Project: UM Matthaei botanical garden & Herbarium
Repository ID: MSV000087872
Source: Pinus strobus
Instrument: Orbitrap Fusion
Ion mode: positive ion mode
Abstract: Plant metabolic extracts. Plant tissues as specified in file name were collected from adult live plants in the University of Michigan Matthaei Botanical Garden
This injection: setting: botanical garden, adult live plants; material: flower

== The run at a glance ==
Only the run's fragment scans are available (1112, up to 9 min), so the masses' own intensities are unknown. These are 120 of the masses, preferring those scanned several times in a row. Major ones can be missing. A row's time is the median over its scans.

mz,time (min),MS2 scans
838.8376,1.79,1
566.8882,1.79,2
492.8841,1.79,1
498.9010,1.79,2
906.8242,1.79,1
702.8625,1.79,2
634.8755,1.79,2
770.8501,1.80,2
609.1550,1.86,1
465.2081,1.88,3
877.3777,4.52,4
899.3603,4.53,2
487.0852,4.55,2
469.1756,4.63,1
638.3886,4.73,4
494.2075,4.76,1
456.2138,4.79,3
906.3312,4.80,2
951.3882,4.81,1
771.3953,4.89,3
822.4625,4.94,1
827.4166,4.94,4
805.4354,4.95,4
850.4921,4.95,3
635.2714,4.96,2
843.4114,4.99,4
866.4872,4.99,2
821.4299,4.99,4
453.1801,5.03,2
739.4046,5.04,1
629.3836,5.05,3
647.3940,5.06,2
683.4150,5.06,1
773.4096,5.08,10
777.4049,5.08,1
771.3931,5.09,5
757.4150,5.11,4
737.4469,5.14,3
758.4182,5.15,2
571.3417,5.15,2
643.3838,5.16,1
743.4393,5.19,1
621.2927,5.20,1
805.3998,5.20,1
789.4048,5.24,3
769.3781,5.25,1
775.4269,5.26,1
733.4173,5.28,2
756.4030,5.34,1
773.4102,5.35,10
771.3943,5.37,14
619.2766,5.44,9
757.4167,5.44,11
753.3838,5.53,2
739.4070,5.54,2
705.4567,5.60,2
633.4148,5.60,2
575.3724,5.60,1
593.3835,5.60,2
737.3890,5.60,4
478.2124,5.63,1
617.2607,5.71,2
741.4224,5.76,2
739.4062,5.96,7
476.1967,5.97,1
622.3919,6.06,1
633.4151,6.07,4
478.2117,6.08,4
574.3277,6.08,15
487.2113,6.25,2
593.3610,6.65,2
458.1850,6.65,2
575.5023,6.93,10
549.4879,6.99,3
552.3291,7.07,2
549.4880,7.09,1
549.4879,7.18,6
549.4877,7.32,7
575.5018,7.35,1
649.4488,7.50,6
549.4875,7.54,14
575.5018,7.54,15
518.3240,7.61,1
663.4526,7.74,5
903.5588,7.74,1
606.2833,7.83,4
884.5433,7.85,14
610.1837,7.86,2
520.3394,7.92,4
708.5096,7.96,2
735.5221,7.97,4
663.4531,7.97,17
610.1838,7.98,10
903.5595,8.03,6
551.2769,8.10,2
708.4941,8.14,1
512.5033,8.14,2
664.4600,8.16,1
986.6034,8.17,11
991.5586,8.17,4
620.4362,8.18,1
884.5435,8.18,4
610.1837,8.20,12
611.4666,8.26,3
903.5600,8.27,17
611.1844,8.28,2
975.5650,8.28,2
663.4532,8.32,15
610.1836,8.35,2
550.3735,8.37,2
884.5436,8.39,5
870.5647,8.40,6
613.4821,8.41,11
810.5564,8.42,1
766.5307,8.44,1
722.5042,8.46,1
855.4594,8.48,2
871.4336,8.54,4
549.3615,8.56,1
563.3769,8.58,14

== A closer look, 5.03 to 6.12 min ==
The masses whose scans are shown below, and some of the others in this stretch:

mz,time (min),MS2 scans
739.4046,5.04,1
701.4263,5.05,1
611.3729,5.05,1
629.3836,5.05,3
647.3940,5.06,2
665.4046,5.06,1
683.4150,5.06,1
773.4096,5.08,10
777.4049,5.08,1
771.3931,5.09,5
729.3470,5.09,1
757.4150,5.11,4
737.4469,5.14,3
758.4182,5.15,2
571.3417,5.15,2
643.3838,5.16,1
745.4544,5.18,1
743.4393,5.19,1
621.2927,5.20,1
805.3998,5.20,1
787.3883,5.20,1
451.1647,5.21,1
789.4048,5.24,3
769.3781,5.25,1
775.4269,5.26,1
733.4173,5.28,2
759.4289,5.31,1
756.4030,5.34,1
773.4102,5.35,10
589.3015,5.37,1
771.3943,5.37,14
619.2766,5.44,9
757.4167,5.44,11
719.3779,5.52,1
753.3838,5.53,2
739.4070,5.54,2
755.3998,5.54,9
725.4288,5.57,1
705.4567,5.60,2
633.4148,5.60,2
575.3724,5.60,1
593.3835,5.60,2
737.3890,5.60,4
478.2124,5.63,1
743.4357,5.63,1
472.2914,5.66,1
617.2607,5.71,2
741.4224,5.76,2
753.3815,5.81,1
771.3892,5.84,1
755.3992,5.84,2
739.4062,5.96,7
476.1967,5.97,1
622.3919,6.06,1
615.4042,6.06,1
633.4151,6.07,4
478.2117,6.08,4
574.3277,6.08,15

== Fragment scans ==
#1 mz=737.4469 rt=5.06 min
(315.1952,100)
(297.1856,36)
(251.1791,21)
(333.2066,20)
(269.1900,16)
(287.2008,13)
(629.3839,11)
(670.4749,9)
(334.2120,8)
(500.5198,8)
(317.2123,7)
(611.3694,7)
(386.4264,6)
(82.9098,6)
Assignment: The ion is C40H65O12+. (p = 0.90).
Structure candidates for C40H64O12 [M+H]+, most likely first: CC1(O)CC23CC(O)C4(O)C5C(OC6C7CCC8C(C)(O)C9C(OC2C1CCC3C5(C)O)C(O)C(C)(C)C9(O)C(O)CC68CC7(C)O)C(O)C4(C)C: 0.12; CC1(C(O)COC(=O)CC2(C)C3CCC(C)(C4CO4)OC3(C)CCC2C(C)(C)C(=O)O)CCC2C(C)(CCC(C(C)(C)C(=O)O)C2(C)CC(=O)O)O1 (in silico): 0.03; something else: 0.85
Peak assignments: 251.1791: C19H23+; 269.1900: C19H25O+; 287.2008: C19H27O2+; 297.1856: C20H25O2+; 315.1952: C20H27O3+; 317.2123: C20H29O3+; 333.2066: C20H29O4+

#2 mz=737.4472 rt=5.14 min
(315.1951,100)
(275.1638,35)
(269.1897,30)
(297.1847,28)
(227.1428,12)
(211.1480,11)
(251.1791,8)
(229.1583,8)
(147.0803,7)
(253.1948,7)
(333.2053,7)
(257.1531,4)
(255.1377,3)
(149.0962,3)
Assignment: The ion is C40H65O12+. (p = 0.94). Class: Prenol lipids.
Peak assignments: 147.0803: C10H11O+; 211.1480: C16H19+; 227.1428: C16H19O+; 229.1583: C16H21O+; 251.1791: C19H23+; 253.1948: C19H25+; 269.1897: C19H25O+; 275.1638: C17H23O3+; 297.1847: C20H25O2+; 315.1951: C20H27O3+; 333.2053: C20H29O4+

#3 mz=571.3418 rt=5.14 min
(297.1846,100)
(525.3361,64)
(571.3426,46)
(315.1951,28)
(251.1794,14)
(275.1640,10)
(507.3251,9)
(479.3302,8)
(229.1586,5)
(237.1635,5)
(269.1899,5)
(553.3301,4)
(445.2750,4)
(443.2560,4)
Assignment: Ion formula probably C37H47O5+. (p = 0.58).
Peak assignments: 229.1586: C16H21O+; 237.1635: C18H21+; 251.1794: C19H23+; 269.1899: C19H25O+; 275.1640: C17H23O3+; 297.1846: C20H25O2+; 315.1951: C20H27O3+; 479.3302: C35H43O+ (C2H4O4 lost); 507.3251: C36H43O2+ (CH2O2 + H2O lost); 525.3361: C36H45O3+ (CH2O2 lost); 571.3426: precursor

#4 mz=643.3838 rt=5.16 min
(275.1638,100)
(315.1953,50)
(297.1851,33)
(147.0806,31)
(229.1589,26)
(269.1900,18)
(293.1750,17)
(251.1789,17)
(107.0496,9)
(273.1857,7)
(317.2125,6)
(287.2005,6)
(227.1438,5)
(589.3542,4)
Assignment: Ion formula probably C37H55O9+. (p = 0.61).
Structure candidates for C37H54O9 [M+H]+, most likely first: CC=CC=C(OC1C(O)C(C)OC(OCC23CC4C(C)CCC4C4(C=O)CC2C=C(C(C)C)C43C(=O)O)C1O)C(=O)C(CC)CC: 0.38; COC(=O)OC1CC2=CC=C3C4CCC(C(C)C=CC(=O)CC(C)(C)OC5CCCCO5)C4(C)CCC3C2(C)C(OC(=O)OC)C1: 0.04; something else: 0.58
Peak assignments: 107.0496: C7H7O+; 147.0806: C10H11O+; 227.1438: C16H19O+; 229.1589: C16H21O+; 251.1789: C19H23+; 269.1900: C19H25O+; 273.1857: C18H25O2+; 275.1638: C17H23O3+; 287.2005: C19H27O2+; 293.1750: C17H25O4+; 297.1851: C20H25O2+; 315.1953: C20H27O3+; 317.2125: C20H29O3+; 589.3542: C37H49O6+ (3 H2O lost)

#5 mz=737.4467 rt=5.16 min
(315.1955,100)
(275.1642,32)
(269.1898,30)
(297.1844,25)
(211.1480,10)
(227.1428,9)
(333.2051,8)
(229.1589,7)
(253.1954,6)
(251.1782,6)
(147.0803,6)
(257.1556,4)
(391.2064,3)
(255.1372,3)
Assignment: The ion is C40H65O12+. (p = 0.94). Class: Prenol lipids.
Peak assignments: 147.0803: C10H11O+; 211.1480: C16H19+; 227.1428: C16H19O+; 229.1589: C16H21O+; 253.1954: C19H25+; 269.1898: C19H25O+; 275.1642: C17H23O3+; 297.1844: C20H25O2+; 315.1955: C20H27O3+; 333.2051: C20H29O4+

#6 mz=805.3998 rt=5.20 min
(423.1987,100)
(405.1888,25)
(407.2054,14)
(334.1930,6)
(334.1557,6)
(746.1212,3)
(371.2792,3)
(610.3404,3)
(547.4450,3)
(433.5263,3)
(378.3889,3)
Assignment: Ion formula probably C40H62NaO15+. (p = 0.52).
Peak assignments: 405.1888: C20H30NaO7+; 423.1987: C20H32NaO8+

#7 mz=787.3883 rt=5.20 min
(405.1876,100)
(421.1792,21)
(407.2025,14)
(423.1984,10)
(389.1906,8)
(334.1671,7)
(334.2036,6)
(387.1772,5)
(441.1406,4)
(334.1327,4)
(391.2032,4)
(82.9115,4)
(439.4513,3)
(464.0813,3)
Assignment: Ion formula probably C40H60NaO14+. This ion alone may not settle the call. (p = 0.79).
Peak assignments: 387.1772: C20H28NaO6+; 389.1906: C29H25O+; 405.1876: C20H30NaO7+; 423.1984: C20H32NaO8+

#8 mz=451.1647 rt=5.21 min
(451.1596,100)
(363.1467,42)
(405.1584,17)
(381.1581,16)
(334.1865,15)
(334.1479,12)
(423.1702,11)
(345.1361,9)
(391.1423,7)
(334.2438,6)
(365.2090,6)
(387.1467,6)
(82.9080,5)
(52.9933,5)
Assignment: Precursor loses CO to 423.1702, CH2O2 to 405.1584. No formula scored well. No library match.

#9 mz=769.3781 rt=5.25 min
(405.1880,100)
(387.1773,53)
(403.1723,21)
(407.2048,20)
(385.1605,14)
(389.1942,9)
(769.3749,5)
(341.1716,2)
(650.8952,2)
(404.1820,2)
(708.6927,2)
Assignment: Likely formula C40H58O13 ([M+Na]+, ion C40H58NaO13+). (p = 0.83). Class: Steroids and steroid derivatives. This ion alone may not settle the call.
Peak assignments: 385.1605: C29H21O+; 387.1773: C20H28NaO6+; 403.1723: C20H28NaO7+; 405.1880: C20H30NaO7+; 769.3749: precursor

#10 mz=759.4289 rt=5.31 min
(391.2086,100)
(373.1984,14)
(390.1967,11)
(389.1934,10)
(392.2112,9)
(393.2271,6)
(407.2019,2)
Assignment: Ion formula probably C40H64NaO12+. (p = 0.82).
Peak assignments: 373.1984: C20H30NaO5+; 389.1934: C20H30NaO6+; 391.2086: C20H32NaO6+

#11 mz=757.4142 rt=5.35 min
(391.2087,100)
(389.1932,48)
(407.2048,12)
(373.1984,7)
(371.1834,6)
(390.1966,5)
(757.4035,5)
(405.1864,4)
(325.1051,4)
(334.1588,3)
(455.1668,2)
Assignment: Candidate ion formulas, none certain: C40H62NaO12+ 0.40. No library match.

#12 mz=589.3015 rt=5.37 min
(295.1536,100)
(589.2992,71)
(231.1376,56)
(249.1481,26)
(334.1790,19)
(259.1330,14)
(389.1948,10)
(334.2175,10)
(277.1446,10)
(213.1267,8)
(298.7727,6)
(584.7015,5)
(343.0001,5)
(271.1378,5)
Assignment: The ion at 295.1536 would be the monomer if this is a proton-bound dimer. Candidate ion formulas, none certain: C32H45O10+ 0.77. If C32H45O10+: peaks explained: 389.1948 C22H29O6+, 295.1536 C16H23O5+, 277.1446 C16H21O4+, 271.1378 C10H23O8+, 259.1330 C16H19O3+, 249.1481 C15H21O3+, 231.1376 C15H19O2+, 213.1267 C15H17O+. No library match.

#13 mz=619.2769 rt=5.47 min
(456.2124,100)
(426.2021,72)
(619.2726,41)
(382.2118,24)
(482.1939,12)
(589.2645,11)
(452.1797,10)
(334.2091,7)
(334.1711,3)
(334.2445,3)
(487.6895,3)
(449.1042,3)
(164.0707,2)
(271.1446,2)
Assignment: Ion formula probably C33H39N4O8+. This scan alone may not settle the call. (p = 0.70).
Peak assignments: 382.2118: C22H28N3O3+; 426.2021: C23H28N3O5+ (C10H11NO3 lost); 452.1797: C24H26N3O6+ (C9H13NO2 lost); 456.2124: C24H30N3O6+ (C9H9NO2 lost); 482.1939: C25H28N3O7+ (C8H11NO lost); 589.2645: C32H37N4O7+ (CH2O lost); 619.2726: precursor

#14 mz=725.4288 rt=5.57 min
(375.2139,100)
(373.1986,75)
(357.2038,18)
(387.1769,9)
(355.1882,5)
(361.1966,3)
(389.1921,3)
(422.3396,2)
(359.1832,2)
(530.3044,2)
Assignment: Ion formula probably C39H63O12+. What was isolated is the M+2 isotope of that ion.

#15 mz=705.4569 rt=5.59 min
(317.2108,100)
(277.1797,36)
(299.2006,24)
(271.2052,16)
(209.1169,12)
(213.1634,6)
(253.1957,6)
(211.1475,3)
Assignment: The ion is C40H65O10+. (p = 0.99).
Peak assignments: 209.1169: C12H17O3+; 213.1634: C16H21+; 253.1957: C19H25+; 271.2052: C19H27O+; 277.1797: C17H25O3+; 299.2006: C20H27O2+; 317.2108: C20H29O3+

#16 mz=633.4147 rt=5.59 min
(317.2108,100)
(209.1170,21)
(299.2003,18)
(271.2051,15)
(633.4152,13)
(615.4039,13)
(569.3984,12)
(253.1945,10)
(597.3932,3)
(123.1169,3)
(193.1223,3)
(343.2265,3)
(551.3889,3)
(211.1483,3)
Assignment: The ion is C40H57O6+. (p = 1.00). Class: Prenol lipids.
Peak assignments: 209.1170: C12H17O3+; 253.1945: C19H25+; 271.2051: C19H27O+; 299.2003: C20H27O2+; 317.2108: C20H29O3+; 569.3984: C39H53O3+ (CH2O2 + H2O lost); 615.4039: C40H55O5+ (H2O lost); 633.4152: precursor

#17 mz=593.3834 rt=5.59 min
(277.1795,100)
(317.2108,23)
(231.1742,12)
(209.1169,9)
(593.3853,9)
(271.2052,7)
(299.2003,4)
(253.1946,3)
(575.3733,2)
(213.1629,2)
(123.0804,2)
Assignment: Ion formula probably C37H53O6+. (p = 0.57).
Peak assignments: 209.1169: C12H17O3+; 231.1742: C16H23O+; 271.2052: C19H27O+; 277.1795: C17H25O3+; 299.2003: C20H27O2+; 317.2108: C20H29O3+; 593.3853: precursor

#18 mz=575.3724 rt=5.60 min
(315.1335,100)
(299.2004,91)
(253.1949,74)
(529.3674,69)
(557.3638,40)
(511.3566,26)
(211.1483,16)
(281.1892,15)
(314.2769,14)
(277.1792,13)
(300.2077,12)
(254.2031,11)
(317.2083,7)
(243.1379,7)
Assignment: Ion formula probably C37H51O5+. (p = 0.60).
Peak assignments: 211.1483: C16H19+; 243.1379: C16H19O2+; 253.1949: C19H25+; 254.2031: C19H26+•; 277.1792: C17H25O3+; 281.1892: C20H25O+; 299.2004: C20H27O2+; 300.2077: C20H28O2+•; 511.3566: C36H47O2+ (CH2O2 + H2O lost); 529.3674: C36H49O3+ (CH2O2 lost); 557.3638: C37H49O4+ (H2O lost)

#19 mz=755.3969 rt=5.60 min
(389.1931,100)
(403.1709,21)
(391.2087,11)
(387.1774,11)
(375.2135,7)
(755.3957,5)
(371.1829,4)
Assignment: Candidate ion formulas, none certain: C40H60NaO12+ 0.49. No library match.

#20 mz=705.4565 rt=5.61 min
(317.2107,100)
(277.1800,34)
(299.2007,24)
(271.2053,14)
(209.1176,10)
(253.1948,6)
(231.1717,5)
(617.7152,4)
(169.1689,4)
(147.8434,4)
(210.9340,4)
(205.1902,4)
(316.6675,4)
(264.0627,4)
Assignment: The ion is C40H65O10+. (p = 0.99).
Peak assignments: 209.1176: C12H17O3+; 253.1948: C19H25+; 271.2053: C19H27O+; 277.1800: C17H25O3+; 299.2007: C20H27O2+; 317.2107: C20H29O3+

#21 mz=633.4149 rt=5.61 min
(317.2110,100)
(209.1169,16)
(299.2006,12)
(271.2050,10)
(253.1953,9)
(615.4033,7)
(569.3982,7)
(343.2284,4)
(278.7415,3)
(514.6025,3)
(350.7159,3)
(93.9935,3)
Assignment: The ion is C40H57O6+. (p = 1.00).
Peak assignments: 209.1169: C12H17O3+; 253.1953: C19H25+; 271.2050: C19H27O+; 299.2006: C20H27O2+; 317.2110: C20H29O3+; 343.2284: C22H31O3+; 569.3982: C39H53O3+ (CH2O2 + H2O lost); 615.4033: C40H55O5+ (H2O lost)

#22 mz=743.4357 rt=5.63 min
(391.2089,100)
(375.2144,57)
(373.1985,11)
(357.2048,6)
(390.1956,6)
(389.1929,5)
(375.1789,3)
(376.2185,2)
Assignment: Ion formula probably C40H64NaO11+. (p = 0.83).
Peak assignments: 373.1985: C20H30NaO5+; 375.2144: C20H32NaO5+; 389.1929: C20H30NaO6+; 391.2089: C20H32NaO6+

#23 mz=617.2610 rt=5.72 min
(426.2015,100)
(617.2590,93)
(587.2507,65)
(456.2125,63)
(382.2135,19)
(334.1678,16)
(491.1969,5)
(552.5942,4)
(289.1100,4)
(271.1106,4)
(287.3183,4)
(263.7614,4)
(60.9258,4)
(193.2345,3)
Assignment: Likely formula C32H40O12 ([M+H]+, ion C32H41O12+). This scan alone may not settle the call. (p = 0.84).
Peak assignments: 382.2135: C24H30O4+•; 456.2125: C26H32O7+•; 587.2507: C31H39O11+ (CH2O lost); 617.2590: precursor

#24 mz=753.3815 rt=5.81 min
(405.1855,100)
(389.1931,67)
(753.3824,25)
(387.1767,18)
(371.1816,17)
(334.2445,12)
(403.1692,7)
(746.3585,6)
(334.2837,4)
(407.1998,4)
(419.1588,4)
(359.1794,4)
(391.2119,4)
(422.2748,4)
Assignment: Ion formula probably C40H58NaO12+. This ion alone may not settle the call. (p = 0.51).
Peak assignments: 389.1931: C20H30NaO6+; 405.1855: C29H25O2+; 753.3824: precursor

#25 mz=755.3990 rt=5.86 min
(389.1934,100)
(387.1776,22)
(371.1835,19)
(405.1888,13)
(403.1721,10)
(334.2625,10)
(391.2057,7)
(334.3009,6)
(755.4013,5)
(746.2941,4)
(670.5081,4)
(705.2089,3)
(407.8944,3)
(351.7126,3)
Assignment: The ion is C40H60NaO12+. This ion alone may not settle the call. (p = 0.92).
Peak assignments: 371.1835: C20H28NaO5+; 387.1776: C20H28NaO6+; 389.1934: C20H30NaO6+; 403.1721: C20H28NaO7+; 405.1888: C20H30NaO7+; 755.4013: precursor

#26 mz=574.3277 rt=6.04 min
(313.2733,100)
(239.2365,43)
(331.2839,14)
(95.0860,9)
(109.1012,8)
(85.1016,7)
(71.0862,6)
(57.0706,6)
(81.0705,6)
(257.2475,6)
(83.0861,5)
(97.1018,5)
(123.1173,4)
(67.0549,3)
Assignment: A weak lead: SQMG 16:0, C25H48O11S, [M+NH4]+. (p = 0.58).
Peak assignments: 57.0706: C4H9+; 71.0862: C5H11+; 81.0705: C6H9+; 83.0861: C6H11+; 85.1016: C6H13+; 95.0860: C7H11+; 97.1018: C7H13+; 109.1012: C8H13+; 123.1173: C9H15+; 239.2365: C16H31O+; 257.2475: C16H33O2+; 313.2733: C19H37O3+; 331.2839: C19H39O4+

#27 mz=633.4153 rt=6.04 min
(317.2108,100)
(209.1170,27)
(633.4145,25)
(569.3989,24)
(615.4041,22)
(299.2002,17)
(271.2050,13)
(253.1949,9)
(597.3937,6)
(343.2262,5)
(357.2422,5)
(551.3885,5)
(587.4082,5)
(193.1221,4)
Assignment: The ion is C40H57O6+. (p = 1.00). Class: Prenol lipids.
Peak assignments: 209.1170: C12H17O3+; 253.1949: C19H25+; 271.2050: C19H27O+; 299.2002: C20H27O2+; 317.2108: C20H29O3+; 343.2262: C22H31O3+; 357.2422: C23H33O3+; 551.3885: C39H51O2+; 569.3989: C39H53O3+ (CH2O2 + H2O lost); 587.4082: C39H55O4+ (CH2O2 lost); 597.3937: C40H53O4+ (2 H2O lost); 615.4041: C40H55O5+ (H2O lost); 633.4145: precursor

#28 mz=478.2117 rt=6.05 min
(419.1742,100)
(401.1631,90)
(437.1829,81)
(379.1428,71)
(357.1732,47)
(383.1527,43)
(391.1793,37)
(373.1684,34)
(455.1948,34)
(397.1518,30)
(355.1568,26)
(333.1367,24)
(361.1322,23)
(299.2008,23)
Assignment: Candidate ion formulas, none certain: C21H36NO9S+ 0.10. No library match.

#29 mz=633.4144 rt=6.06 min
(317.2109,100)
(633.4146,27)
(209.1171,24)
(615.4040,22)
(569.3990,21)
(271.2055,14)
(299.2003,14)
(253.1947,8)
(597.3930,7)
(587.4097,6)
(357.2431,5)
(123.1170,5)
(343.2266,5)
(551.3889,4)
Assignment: The ion is C40H57O6+. (p = 1.00). Class: Prenol lipids.
Peak assignments: 123.1170: C9H15+; 209.1171: C12H17O3+; 253.1947: C19H25+; 271.2055: C19H27O+; 299.2003: C20H27O2+; 317.2109: C20H29O3+; 343.2266: C22H31O3+; 357.2431: C23H33O3+; 551.3889: C39H51O2+; 569.3990: C39H53O3+ (CH2O2 + H2O lost); 587.4097: C39H55O4+ (CH2O2 lost); 597.3930: C40H53O4+ (2 H2O lost); 615.4040: C40H55O5+ (H2O lost); 633.4146: precursor

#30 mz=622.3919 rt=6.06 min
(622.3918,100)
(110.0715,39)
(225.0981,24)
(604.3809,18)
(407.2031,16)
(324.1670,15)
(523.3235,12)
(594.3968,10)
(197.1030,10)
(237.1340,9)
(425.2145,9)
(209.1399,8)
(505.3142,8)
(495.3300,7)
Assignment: Likely formula C30H51N7O7 ([M+H]+, ion C30H52N7O7+). (p = 0.91). Class: Carboxylic acids and derivatives.
Peak assignments: 110.0715: C5H8N3+; 209.1399: C10H17N4O+; 324.1670: C14H22N5O4+; 407.2031: C18H27N6O5+; 425.2145: C18H29N6O6+ (C12H23NO lost); 523.3235: C25H43N6O6+ (C5H9NO lost); 594.3968: C29H52N7O6+ (CO lost); 604.3809: C30H50N7O6+ (H2O lost); 622.3918: precursor

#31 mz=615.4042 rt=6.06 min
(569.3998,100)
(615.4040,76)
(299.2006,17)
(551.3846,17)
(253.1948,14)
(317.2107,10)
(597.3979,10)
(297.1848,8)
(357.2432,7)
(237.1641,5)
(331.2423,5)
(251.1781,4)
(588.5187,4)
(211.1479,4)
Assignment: Ion formula probably C40H55O5+. (p = 0.73).
Peak assignments: 211.1479: C16H19+; 237.1641: C18H21+; 253.1948: C19H25+; 297.1848: C20H25O2+; 299.2006: C20H27O2+; 317.2107: C20H29O3+; 331.2423: C25H31+; 357.2432: C23H33O3+; 569.3998: C39H53O3+ (CH2O2 lost); 615.4040: precursor

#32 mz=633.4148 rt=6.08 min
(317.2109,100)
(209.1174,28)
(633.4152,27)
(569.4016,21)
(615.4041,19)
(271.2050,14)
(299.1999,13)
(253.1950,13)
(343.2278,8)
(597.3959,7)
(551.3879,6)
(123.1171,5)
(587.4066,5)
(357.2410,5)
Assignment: The ion is C40H57O6+. (p = 1.00). Class: Prenol lipids.
Peak assignments: 123.1171: C9H15+; 209.1174: C12H17O3+; 253.1950: C19H25+; 271.2050: C19H27O+; 299.1999: C20H27O2+; 317.2109: C20H29O3+; 343.2278: C22H31O3+; 357.2410: C23H33O3+; 551.3879: C39H51O2+; 569.4016: C39H53O3+ (CH2O2 + H2O lost); 597.3959: C40H53O4+ (2 H2O lost); 615.4041: C40H55O5+ (H2O lost); 633.4152: precursor

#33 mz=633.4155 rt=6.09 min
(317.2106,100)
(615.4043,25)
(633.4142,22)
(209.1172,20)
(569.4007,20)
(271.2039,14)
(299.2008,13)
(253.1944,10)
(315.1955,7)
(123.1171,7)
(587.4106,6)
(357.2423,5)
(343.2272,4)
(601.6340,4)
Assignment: The ion is C40H57O6+. (p = 1.00). Class: Prenol lipids.
Peak assignments: 123.1171: C9H15+; 209.1172: C12H17O3+; 253.1944: C19H25+; 299.2008: C20H27O2+; 315.1955: C20H27O3+; 317.2106: C20H29O3+; 343.2272: C22H31O3+; 357.2423: C23H33O3+; 569.4007: C39H53O3+ (CH2O2 + H2O lost); 587.4106: C39H55O4+ (CH2O2 lost); 615.4043: C40H55O5+ (H2O lost); 633.4142: precursor

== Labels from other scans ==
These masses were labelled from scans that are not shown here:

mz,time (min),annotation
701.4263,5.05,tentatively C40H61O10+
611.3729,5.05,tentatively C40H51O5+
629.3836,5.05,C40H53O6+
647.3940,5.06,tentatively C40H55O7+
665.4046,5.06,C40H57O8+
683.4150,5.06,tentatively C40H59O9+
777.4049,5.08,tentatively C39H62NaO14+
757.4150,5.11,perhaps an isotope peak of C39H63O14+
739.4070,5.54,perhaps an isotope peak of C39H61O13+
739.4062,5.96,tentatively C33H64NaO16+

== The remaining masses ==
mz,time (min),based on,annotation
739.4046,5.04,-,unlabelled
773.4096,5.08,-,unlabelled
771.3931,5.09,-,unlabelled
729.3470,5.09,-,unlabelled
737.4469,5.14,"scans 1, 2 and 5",C40H65O12+
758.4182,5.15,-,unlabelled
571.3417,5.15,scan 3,tentatively C37H47O5+
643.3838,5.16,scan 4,tentatively C37H55O9+
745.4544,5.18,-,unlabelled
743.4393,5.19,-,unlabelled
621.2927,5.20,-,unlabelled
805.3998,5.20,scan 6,tentatively C40H62NaO15+
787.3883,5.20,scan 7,tentatively C40H60NaO14+
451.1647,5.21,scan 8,unlabelled
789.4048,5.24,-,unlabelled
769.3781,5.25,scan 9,probably C40H58O13 [M+Na]+
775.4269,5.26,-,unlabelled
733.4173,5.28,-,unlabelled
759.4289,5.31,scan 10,tentatively C40H64NaO12+
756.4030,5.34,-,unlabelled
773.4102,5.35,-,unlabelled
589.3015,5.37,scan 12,unlabelled
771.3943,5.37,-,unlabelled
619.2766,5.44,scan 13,tentatively C33H39N4O8+
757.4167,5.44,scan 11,unlabelled
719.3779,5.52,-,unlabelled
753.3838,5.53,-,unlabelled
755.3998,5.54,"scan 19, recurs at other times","unlabelled (perhaps background, or a peak's tail)"
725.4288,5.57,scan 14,perhaps an isotope peak of C39H63O12+
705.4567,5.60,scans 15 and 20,C40H65O10+
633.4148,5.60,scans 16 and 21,C40H57O6+
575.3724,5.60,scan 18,tentatively C37H51O5+
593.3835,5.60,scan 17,tentatively C37H53O6+
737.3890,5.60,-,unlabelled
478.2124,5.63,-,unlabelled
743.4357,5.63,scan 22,tentatively C40H64NaO11+
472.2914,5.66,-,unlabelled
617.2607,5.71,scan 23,probably C32H40O12 [M+H]+
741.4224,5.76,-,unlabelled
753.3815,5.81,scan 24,tentatively C40H58NaO12+
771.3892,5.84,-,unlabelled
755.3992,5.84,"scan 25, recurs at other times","probably C40H60NaO12+ (perhaps background, or a peak's tail)"
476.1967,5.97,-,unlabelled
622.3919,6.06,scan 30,probably C30H51N7O7 [M+H]+
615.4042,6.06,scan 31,tentatively C40H55O5+
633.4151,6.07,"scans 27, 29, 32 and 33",C40H57O6+
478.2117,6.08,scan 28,unlabelled
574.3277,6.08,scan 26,"tentatively SQMG 16:0, C25H48O11S [M+NH4]+"